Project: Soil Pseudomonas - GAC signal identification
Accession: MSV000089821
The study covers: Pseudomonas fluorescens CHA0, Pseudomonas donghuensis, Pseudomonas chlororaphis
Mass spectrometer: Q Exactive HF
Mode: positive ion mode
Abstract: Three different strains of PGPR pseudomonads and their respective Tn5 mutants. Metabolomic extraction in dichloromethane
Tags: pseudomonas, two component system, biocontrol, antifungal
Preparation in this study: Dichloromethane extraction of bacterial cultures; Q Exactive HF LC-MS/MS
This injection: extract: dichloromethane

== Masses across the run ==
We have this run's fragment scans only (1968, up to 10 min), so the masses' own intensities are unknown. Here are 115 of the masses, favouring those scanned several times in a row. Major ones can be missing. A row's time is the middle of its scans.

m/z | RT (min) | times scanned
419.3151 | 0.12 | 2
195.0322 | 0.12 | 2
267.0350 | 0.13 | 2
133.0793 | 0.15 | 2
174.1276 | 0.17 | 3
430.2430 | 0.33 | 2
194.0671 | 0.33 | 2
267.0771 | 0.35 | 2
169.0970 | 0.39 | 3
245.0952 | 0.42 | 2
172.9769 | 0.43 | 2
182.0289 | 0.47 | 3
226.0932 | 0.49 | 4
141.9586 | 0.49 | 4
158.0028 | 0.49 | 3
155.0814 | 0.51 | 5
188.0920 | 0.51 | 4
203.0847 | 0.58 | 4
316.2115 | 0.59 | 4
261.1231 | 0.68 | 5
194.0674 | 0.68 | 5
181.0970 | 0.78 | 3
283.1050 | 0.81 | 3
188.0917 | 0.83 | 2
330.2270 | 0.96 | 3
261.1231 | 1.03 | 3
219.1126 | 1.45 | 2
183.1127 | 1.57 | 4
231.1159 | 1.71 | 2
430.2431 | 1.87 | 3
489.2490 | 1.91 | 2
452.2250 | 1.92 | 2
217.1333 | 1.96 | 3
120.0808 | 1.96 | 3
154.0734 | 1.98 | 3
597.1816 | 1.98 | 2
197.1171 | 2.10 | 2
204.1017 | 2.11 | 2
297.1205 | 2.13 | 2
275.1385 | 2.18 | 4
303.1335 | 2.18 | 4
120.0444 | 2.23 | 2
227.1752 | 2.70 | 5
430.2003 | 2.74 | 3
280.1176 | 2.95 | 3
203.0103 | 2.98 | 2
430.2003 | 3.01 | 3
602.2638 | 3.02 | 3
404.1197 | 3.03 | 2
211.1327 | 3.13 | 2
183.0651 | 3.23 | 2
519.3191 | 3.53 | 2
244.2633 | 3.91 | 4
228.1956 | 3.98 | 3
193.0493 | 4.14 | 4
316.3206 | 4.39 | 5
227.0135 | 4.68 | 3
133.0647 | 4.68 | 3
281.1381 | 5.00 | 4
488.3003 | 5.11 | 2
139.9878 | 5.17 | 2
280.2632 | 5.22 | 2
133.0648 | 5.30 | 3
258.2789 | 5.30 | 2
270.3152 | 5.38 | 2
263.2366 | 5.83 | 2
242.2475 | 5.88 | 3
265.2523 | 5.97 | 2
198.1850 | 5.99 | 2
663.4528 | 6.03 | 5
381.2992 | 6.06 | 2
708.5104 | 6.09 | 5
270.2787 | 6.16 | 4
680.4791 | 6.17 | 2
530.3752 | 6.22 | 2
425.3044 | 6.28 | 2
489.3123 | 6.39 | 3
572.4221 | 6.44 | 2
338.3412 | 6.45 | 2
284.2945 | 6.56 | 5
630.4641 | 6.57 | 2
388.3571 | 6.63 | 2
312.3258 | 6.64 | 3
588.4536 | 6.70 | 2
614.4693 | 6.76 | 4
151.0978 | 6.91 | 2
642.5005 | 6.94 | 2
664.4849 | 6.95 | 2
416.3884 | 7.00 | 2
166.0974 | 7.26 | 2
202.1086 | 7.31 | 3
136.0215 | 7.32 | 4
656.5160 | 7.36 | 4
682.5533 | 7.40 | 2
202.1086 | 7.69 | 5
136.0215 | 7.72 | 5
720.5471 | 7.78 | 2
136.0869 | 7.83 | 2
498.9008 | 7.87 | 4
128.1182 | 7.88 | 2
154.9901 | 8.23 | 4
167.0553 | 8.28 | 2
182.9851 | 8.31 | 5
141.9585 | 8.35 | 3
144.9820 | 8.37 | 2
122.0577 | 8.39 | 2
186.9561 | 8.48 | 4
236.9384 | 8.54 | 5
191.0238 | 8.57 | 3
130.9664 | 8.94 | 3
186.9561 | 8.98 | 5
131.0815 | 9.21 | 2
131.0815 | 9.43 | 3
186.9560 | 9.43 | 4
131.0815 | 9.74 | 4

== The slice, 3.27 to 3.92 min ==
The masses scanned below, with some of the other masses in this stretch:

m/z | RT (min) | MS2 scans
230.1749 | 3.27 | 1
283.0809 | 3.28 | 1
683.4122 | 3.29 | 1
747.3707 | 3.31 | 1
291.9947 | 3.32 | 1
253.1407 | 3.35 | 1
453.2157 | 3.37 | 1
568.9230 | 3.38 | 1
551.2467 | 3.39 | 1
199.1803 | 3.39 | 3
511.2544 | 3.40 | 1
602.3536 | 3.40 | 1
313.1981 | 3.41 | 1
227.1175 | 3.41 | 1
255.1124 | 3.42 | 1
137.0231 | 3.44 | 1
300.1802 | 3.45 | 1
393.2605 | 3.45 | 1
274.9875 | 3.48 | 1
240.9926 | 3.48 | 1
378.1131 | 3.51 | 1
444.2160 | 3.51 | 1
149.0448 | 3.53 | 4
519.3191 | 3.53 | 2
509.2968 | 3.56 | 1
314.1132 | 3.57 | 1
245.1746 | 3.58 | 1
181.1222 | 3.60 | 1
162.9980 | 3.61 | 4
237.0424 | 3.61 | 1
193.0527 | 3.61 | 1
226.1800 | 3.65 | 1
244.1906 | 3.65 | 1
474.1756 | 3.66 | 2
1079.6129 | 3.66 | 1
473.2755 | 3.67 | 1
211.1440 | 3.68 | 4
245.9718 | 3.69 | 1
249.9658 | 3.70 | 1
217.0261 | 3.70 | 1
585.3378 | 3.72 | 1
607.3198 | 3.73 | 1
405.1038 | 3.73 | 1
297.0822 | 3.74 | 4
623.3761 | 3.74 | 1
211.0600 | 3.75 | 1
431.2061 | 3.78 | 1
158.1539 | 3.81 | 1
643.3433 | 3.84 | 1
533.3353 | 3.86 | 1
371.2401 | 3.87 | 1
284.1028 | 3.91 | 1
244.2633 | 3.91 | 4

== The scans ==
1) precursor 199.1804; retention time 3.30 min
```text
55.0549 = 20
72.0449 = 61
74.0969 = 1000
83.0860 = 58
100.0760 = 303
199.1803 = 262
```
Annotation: Likely formula C11H22N2O ([M+H]+, ion C11H23N2O+). Confidence 0.96. Class: Organic carbonic acids and derivatives.
Assigned peaks:
  m/z 72.0449 C3H6NO+ loss of C8H17N
  m/z 74.0969 C4H12N+ loss of C7H11NO
  m/z 83.0860 C6H11+ loss of C5H12N2O
  m/z 100.0760 C5H10NO+ loss of C6H13N
  m/z 199.1803 C11H23N2O+ precursor
Possible structures for C11H22N2O [M+H]+ (probability):
  20% 3-cyclohexyl-1,1-diethylurea, CCN(CC)C(=O)NC1CCCCC1
  80% not listed

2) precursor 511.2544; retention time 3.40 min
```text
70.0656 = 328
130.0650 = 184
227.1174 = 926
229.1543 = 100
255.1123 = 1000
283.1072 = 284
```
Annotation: Likely formula C27H34N4O6 ([M+H]+, ion C27H35N4O6+). Confidence 0.96.
Assigned peaks:
  m/z 70.0656 C4H8N+
  m/z 130.0650 C9H8N+
  m/z 227.1174 C14H15N2O+
  m/z 229.1543 C11H21N2O3+
  m/z 255.1123 C15H15N2O2+
  m/z 283.1072 C16H15N2O3+

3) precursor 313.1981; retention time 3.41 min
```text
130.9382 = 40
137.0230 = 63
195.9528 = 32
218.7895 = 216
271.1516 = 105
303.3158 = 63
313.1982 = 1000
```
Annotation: Losses from the precursor: C3H6 to 271.1516. Formula: undetermined. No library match.

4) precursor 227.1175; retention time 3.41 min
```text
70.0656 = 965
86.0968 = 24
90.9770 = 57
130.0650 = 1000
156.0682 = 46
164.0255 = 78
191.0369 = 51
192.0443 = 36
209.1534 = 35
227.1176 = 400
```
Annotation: Ion formula C14H15N2O+; adduct and structure open. Confidence 0.99.
Assigned peaks:
  m/z 70.0656 C4H8N+ loss of C10H7NO
  m/z 130.0650 C9H8N+ loss of C5H7NO
  m/z 227.1176 C14H15N2O+ precursor

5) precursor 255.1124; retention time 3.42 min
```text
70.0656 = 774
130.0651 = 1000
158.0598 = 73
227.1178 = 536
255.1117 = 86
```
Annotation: Ion formula C15H15N2O2+; adduct and structure open. Confidence 1.00.
Assigned peaks:
  m/z 70.0656 C4H8N+ loss of C11H7NO2
  m/z 130.0651 C9H8N+ loss of C6H7NO2
  m/z 158.0598 C10H8NO+ loss of C5H7NO
  m/z 227.1178 C14H15N2O+ loss of CO
  m/z 255.1117 C15H15N2O2+ precursor
Possible structures for C15H16N2O3 [M+H-H2O]+ (probability):
  27% 1-[2-(1H-indol-3-yl)acetyl]pyrrolidine-2-carboxylic acid, O=C(O)C1CCCN1C(=O)Cc1c[nH]c2ccccc12
  6% O=C(Cc1c[nH]c2ccccc12)NC1(C(=O)O)CCC1
  67% not listed

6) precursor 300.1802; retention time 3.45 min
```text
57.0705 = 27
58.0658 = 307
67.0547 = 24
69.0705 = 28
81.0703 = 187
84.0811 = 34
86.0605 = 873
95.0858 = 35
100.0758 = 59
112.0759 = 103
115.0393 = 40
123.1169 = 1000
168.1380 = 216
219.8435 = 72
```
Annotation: Ion formula C15H26NO5+; adduct and structure open. Confidence 1.00.
Assigned peaks:
  m/z 58.0658 C3H8N+
  m/z 81.0703 C6H9+
  m/z 86.0605 C4H8NO+
  m/z 100.0758 C5H10NO+
  m/z 112.0759 C6H10NO+ loss of C9H16O4
  m/z 123.1169 C9H15+ loss of C6H11NO5
  m/z 168.1380 C10H18NO+ loss of C5H8O4

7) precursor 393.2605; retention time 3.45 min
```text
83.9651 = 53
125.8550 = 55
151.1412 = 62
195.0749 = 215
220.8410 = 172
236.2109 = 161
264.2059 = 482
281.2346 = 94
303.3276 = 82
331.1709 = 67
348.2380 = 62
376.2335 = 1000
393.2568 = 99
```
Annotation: Losses from the precursor: NH3 to 376.2335. Formula: undetermined. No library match.

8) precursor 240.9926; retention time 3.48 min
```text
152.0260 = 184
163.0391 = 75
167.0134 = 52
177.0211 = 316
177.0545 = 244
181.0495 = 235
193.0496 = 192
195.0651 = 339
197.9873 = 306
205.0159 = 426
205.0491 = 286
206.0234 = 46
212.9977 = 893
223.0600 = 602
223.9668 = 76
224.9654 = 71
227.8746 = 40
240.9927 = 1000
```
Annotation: Likely formula C10H6Cl2N2O ([M+H]+, ion C10H7Cl2N2O+). Confidence 0.90.
Assigned peaks:
  m/z 152.0260 C8H7ClN+ loss of C2ClNO
  m/z 177.0211 C9H6ClN2+ loss of CHClO
  m/z 197.9873 C9H6Cl2N+ loss of HNCO
  m/z 205.0159 C10H6ClN2O+ loss of HCl
  m/z 212.9977 C9H7Cl2N2+ loss of CO
  m/z 223.9668 C10H4Cl2NO+ loss of NH3
  m/z 240.9927 C10H7Cl2N2O+ precursor

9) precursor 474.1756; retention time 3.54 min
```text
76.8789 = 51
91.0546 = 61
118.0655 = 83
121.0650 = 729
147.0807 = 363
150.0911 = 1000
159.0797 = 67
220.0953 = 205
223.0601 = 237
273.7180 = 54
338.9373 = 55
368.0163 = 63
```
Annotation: Low-mass fragments fit 150.0911 C9H12NO+, 121.0650 C8H9O+, 118.0655 C8H8N+, 91.0546 C7H7+. Formula: undetermined. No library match.

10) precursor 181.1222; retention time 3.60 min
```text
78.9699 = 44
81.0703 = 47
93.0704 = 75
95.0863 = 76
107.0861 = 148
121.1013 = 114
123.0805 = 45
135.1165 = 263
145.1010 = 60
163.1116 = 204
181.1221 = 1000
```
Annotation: Putatively Dihydroactinidiolide (C11H16O2, [M+H]+): CC1(C)CCCC2(C)OC(=O)C=C12 Stereochemistry is not determined. Belongs to Organoheterocyclic compounds / Benzofurans.
Assigned peaks:
  m/z 81.0703 C6H9+ loss of C5H8O2
  m/z 93.0704 C7H9+ loss of C4H8O2
  m/z 95.0863 C7H11+ loss of C4H6O2
  m/z 107.0861 C8H11+ loss of C3H6O2
  m/z 121.1013 C9H13+ loss of C2H4O2
  m/z 123.0805 C8H11O+ loss of C3H6O
  m/z 135.1165 C10H15+ loss of CH2O2
  m/z 145.1010 C11H13+ loss of 2 H2O
  m/z 163.1116 C11H15O+ loss of H2O
  m/z 181.1221 C11H17O2+ precursor

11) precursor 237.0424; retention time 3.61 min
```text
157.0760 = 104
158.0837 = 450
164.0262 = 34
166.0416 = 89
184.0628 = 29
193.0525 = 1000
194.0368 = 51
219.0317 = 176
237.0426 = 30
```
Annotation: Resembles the [M+H]+ spectrum of 8-Chlro-1-tetrahydronorharmanone (O=C1NCCc2c1[nH]c1c(Cl)cccc21, m/z 221.0476); the precursor differs by +O. 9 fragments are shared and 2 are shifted. So [M+H]+ of C11H9ClN2O2. Reads as an extra oxygen (hydroxylated or oxidized form). The formula is firmer than the structure.
Assigned peaks:
  m/z 157.0760 C10H9N2+ loss of CHClO2
  m/z 158.0837 C10H10N2+•
  m/z 164.0262 C9H7ClN+ loss of C2H3NO2
  m/z 166.0416 C9H9ClN+ loss of C2HNO2
  m/z 193.0525 C10H10ClN2+ loss of CO2
  m/z 194.0368 C10H9ClNO+ loss of HNCO
  m/z 219.0317 C11H8ClN2O+ loss of H2O
  m/z 237.0426 C11H10ClN2O2+ precursor

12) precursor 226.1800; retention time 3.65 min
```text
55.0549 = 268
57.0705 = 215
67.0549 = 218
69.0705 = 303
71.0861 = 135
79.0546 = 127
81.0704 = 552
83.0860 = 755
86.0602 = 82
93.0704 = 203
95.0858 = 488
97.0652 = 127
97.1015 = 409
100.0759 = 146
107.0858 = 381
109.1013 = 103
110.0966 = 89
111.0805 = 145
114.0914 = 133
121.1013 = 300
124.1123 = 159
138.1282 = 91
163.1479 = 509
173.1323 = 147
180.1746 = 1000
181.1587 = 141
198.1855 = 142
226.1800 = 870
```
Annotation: Ion formula C13H24NO2+; adduct and structure open. Confidence 1.00.
Assigned peaks:
  m/z 55.0549 C4H7+ loss of C9H17NO2
  m/z 57.0705 C4H9+ loss of C9H15NO2
  m/z 67.0549 C5H7+ loss of C8H17NO2
  m/z 69.0705 C5H9+ loss of C8H15NO2
  m/z 71.0861 C5H11+ loss of C8H13NO2
  m/z 79.0546 C6H7+ loss of C7H17NO2
  m/z 81.0704 C6H9+ loss of C7H15NO2
  m/z 83.0860 C6H11+ loss of C7H13NO2
  m/z 86.0602 C4H8NO+ loss of C9H16O
  m/z 93.0704 C7H9+ loss of C6H15NO2
  m/z 95.0858 C7H11+ loss of C6H13NO2
  m/z 97.0652 C6H9O+ loss of C7H15NO
  m/z 97.1015 C7H13+ loss of C6H11NO2
  m/z 100.0759 C5H10NO+ loss of C8H14O
  m/z 107.0858 C8H11+ loss of C5H13NO2
  m/z 109.1013 C8H13+ loss of C5H11NO2
  m/z 110.0966 C7H12N+ loss of C6H12O2
  m/z 111.0805 C7H11O+ loss of C6H13NO
  m/z 114.0914 C6H12NO+ loss of C7H12O
  m/z 121.1013 C9H13+ loss of C4H11NO2
  m/z 124.1123 C8H14N+ loss of C5H10O2
  m/z 138.1282 C9H16N+ loss of C4H8O2
  m/z 163.1479 C12H19+ loss of CH5NO2
  m/z 173.1323 C13H17+ loss of 2 H2O + NH3
  m/z 180.1746 C12H22N+ loss of CH2O2
  m/z 181.1587 C12H21O+ loss of CH3NO
  m/z 198.1855 C12H24NO+ loss of CO
  m/z 226.1800 C13H24NO2+ precursor

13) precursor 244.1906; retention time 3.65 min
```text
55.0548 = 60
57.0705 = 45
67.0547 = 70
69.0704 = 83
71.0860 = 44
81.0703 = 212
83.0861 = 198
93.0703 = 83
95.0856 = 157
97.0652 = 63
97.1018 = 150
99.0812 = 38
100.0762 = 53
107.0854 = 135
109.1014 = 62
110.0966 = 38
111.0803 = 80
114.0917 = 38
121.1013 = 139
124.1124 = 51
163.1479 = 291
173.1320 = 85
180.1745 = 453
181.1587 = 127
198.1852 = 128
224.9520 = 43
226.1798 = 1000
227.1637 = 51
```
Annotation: Likely formula C13H25NO3 ([M+H]+, ion C13H26NO3+). Confidence 0.98. Class: Fatty Acyls.
Assigned peaks:
  m/z 55.0548 C4H7+ loss of C9H19NO3
  m/z 57.0705 C4H9+ loss of C9H17NO3
  m/z 67.0547 C5H7+ loss of C8H19NO3
  m/z 69.0704 C5H9+ loss of C8H17NO3
  m/z 71.0860 C5H11+ loss of C8H15NO3
  m/z 81.0703 C6H9+ loss of C7H17NO3
  m/z 83.0861 C6H11+ loss of C7H15NO3
  m/z 93.0703 C7H9+
  m/z 95.0856 C7H11+ loss of C6H15NO3
  m/z 97.0652 C6H9O+ loss of C7H17NO2
  m/z 97.1018 C7H13+ loss of C6H13NO3
  m/z 100.0762 C5H10NO+ loss of C8H16O2
  m/z 107.0854 C8H11+
  m/z 109.1014 C8H13+ loss of C5H13NO3
  m/z 111.0803 C7H11O+ loss of C6H15NO2
  m/z 121.1013 C9H13+
  m/z 124.1124 C8H14N+ loss of C5H12O3
  m/z 163.1479 C12H19+
  m/z 173.1320 C13H17+
  m/z 180.1745 C12H22N+ loss of CH2O2 + H2O
  m/z 181.1587 C12H21O+ loss of CH5NO2
  m/z 198.1852 C12H24NO+ loss of CH2O2
  m/z 226.1798 C13H24NO2+ loss of H2O
  m/z 227.1637 C13H23O3+ loss of NH3
Possible structures for C13H25NO3 [M+H]+ (probability):
  21% 13-amino-13-oxotridecanoic acid, NC(=O)CCCCCCCCCCCC(=O)O (in silico)
  79% not listed

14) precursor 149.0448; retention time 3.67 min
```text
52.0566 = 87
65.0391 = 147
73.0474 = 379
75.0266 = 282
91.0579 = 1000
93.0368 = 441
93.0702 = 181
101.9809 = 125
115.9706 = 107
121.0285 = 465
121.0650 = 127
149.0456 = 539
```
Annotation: Formula: undetermined. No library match.

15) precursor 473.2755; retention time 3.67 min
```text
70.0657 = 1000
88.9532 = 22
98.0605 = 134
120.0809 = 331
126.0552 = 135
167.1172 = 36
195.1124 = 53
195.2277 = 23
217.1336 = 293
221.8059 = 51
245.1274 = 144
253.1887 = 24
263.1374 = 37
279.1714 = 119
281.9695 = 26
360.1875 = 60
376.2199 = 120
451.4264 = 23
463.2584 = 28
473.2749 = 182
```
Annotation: Likely formula C25H36N4O5 ([M+H]+, ion C25H37N4O5+). Confidence 1.00. Class: Polypeptides.
Assigned peaks:
  m/z 70.0657 C4H8N+
  m/z 98.0605 C5H8NO+
  m/z 120.0809 C8H10N+
  m/z 126.0552 C6H8NO2+
  m/z 195.1124 C10H15N2O2+
  m/z 217.1336 C13H17N2O+
  m/z 279.1714 C15H23N2O3+ loss of C10H14N2O2
  m/z 473.2749 C25H37N4O5+ precursor
Possible structures for C25H36N4O5 [M+H]+ (probability):
  16% CC(C)CC(NC(=O)C(Cc1ccccc1)NC(=O)C1CCCN1C(=O)C1CCCN1)C(=O)O (in silico)
  7% CCC(C)C(NC(=O)C(Cc1ccccc1)NC(=O)C1CCCN1C(=O)C1CCCN1)C(=O)O (in silico)
  77% not listed

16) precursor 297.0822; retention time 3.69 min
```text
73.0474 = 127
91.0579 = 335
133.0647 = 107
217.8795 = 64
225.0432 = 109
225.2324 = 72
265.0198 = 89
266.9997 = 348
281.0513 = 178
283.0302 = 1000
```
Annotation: Probably not a sample metabolite as such: iron adduct ion, FeC10H25O4S+. Confidence 0.68.

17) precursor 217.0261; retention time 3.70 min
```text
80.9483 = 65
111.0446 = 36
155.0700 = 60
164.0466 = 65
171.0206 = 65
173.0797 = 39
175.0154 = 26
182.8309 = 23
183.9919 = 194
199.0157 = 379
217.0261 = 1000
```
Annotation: Likely formula C9H9ClO4 ([M+H]+, ion C9H10ClO4+). Confidence 0.79.
Assigned peaks:
  m/z 111.0446 C6H7O2+ loss of C3H3ClO2
  m/z 164.0466 C9H8O3+•
  m/z 171.0206 C8H8ClO2+ loss of CH2O2
  m/z 175.0154 C7H8ClO3+ loss of C2H2O
  m/z 183.9919 C8H5ClO3+•
  m/z 199.0157 C9H8ClO3+ loss of H2O
  m/z 217.0261 C9H10ClO4+ precursor
Possible structures for C9H9ClO4 [M+H]+ (probability):
  9% 5-chloro-3-hydroxy-2-methoxy-6-methylbenzoic acid, COc1c(O)cc(Cl)c(C)c1C(=O)O
  7% COc1cc(O)c(C(C)=O)c(O)c1Cl (in silico)
  7% 3-chloro-2,6-dimethoxybenzoic acid, COc1ccc(Cl)c(OC)c1C(=O)O
  77% not listed

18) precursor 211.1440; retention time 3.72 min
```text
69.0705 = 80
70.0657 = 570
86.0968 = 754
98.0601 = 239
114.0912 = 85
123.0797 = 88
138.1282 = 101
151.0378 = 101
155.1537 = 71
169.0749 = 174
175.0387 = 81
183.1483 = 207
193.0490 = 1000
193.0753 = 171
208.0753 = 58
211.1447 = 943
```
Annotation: Ion formula C11H19N2O2+; adduct and structure open. Confidence 1.00. Class: Carboxylic acids and derivatives.
Assigned peaks:
  m/z 69.0705 C5H9+ loss of C6H10N2O2
  m/z 70.0657 C4H8N+ loss of C7H11NO2
  m/z 86.0968 C5H12N+ loss of C6H7NO2
  m/z 98.0601 C5H8NO+ loss of C6H11NO
  m/z 114.0912 C6H12NO+ loss of C5H7NO
  m/z 123.0797 C8H11O+ loss of C3H8N2O
  m/z 138.1282 C9H16N+ loss of C2H3NO2
  m/z 155.1537 C9H19N2+ loss of C2O2
  m/z 211.1447 C11H19N2O2+ precursor

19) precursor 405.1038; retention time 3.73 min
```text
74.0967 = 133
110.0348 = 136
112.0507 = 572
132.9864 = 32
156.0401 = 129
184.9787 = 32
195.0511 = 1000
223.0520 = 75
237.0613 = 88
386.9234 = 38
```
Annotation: Tentative formulas, best first: C17H17N4O8+, score 0.72. The first would be C17H16N4O8 as [M+H]+. Under C17H17N4O8+: fragment formulas: 195.0511 C7H7N4O3+, 156.0401 C5H6N3O3+, 112.0507 C4H6N3O+, 110.0348 C4H4N3O+. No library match.

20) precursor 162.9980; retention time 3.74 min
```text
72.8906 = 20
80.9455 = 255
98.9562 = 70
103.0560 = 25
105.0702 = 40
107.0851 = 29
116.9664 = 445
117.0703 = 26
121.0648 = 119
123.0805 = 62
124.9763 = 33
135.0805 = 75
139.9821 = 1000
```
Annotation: Reads as inorganic or metal-containing ion. Confidence 0.80.

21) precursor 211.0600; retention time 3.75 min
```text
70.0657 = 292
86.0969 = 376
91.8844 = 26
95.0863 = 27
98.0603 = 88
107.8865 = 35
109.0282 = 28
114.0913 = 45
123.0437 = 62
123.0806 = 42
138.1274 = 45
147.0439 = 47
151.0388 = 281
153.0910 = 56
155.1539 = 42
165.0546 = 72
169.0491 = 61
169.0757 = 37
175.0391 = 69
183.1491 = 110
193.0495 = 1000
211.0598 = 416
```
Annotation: Losses from the precursor: H2O to 193.0495, C2H4O2 to 151.0388. Low-mass fragments fit 151.0388 C8H7O3+, 123.0437 C7H7O2+. Formula: undetermined. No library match.

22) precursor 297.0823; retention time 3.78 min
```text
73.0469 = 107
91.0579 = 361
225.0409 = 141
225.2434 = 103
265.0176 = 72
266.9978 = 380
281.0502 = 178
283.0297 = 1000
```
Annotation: Probably not a sample metabolite as such: iron adduct ion, FeC10H25O4S+. Confidence 0.68.

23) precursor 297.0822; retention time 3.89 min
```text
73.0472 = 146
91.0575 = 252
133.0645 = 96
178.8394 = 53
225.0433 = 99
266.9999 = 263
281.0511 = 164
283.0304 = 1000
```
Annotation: Probably not a sample metabolite as such: iron adduct ion, FeC10H25O4S+. Confidence 0.68.

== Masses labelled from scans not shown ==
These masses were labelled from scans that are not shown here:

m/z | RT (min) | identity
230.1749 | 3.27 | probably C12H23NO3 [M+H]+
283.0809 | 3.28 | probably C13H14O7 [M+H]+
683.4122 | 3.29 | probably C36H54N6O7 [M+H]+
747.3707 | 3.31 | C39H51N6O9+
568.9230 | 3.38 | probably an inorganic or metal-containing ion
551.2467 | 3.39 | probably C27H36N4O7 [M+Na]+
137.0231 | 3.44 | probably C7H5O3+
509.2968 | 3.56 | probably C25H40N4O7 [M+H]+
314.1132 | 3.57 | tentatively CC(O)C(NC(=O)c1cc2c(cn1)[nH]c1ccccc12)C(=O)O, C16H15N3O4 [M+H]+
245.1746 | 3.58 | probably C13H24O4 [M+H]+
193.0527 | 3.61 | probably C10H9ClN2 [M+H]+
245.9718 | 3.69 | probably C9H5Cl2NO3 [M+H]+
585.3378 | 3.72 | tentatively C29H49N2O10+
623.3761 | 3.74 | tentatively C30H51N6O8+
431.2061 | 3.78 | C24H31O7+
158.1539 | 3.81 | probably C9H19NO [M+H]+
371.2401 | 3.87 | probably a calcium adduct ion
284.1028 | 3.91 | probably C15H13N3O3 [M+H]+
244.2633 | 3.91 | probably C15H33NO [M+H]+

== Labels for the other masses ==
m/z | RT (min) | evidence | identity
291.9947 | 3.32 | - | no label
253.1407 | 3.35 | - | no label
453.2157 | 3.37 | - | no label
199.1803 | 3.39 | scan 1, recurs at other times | probably C11H22N2O [M+H]+ (perhaps background, or a peak's tail)
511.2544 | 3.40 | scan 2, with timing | probably [M+H-H2O]+ of the molecule that gives 551.2467 (C27H36N4O7)
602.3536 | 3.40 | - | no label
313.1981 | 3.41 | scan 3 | no label
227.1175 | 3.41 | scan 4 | C14H15N2O+
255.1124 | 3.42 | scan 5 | C15H15N2O2+
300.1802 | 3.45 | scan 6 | C15H26NO5+
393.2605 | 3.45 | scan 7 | no label
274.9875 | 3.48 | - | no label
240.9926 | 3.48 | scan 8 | probably C10H6Cl2N2O [M+H]+
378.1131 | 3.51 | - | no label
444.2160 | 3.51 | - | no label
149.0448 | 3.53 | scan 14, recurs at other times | no label (perhaps background, or a peak's tail)
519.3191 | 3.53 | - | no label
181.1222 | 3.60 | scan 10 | putatively Dihydroactinidiolide, C11H16O2 [M+H]+
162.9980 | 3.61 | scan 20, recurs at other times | probably an inorganic or metal-containing ion (perhaps background, or a peak's tail)
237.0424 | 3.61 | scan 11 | probably C11H9ClN2O2 [M+H]+
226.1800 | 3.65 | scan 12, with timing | probably [M+H-H2O]+ of the molecule that gives 244.1906 (C13H25NO3)
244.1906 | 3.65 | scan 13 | probably C13H25NO3 [M+H]+
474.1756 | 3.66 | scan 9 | no label
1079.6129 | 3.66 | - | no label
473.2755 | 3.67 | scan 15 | probably C25H36N4O5 [M+H]+
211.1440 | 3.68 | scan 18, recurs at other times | C11H19N2O2+ (perhaps background, or a peak's tail)
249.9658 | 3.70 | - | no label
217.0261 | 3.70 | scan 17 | probably C9H9ClO4 [M+H]+
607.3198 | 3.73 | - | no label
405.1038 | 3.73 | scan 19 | no label
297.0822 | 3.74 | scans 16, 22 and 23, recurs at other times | probably an iron adduct ion (perhaps background, or a peak's tail)
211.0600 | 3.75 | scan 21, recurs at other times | no label (perhaps background, or a peak's tail)
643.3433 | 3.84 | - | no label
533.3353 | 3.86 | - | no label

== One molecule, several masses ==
- At 3.39 min, 2 masses probably come from one molecule, C27H36N4O7: 551.2467 [M+Na]+ and 511.2544 [M+H-H2O]+.
- At 3.65 min, 2 masses probably come from one molecule, C13H25NO3: 244.1906 [M+H]+ and 226.1800 [M+H-H2O]+.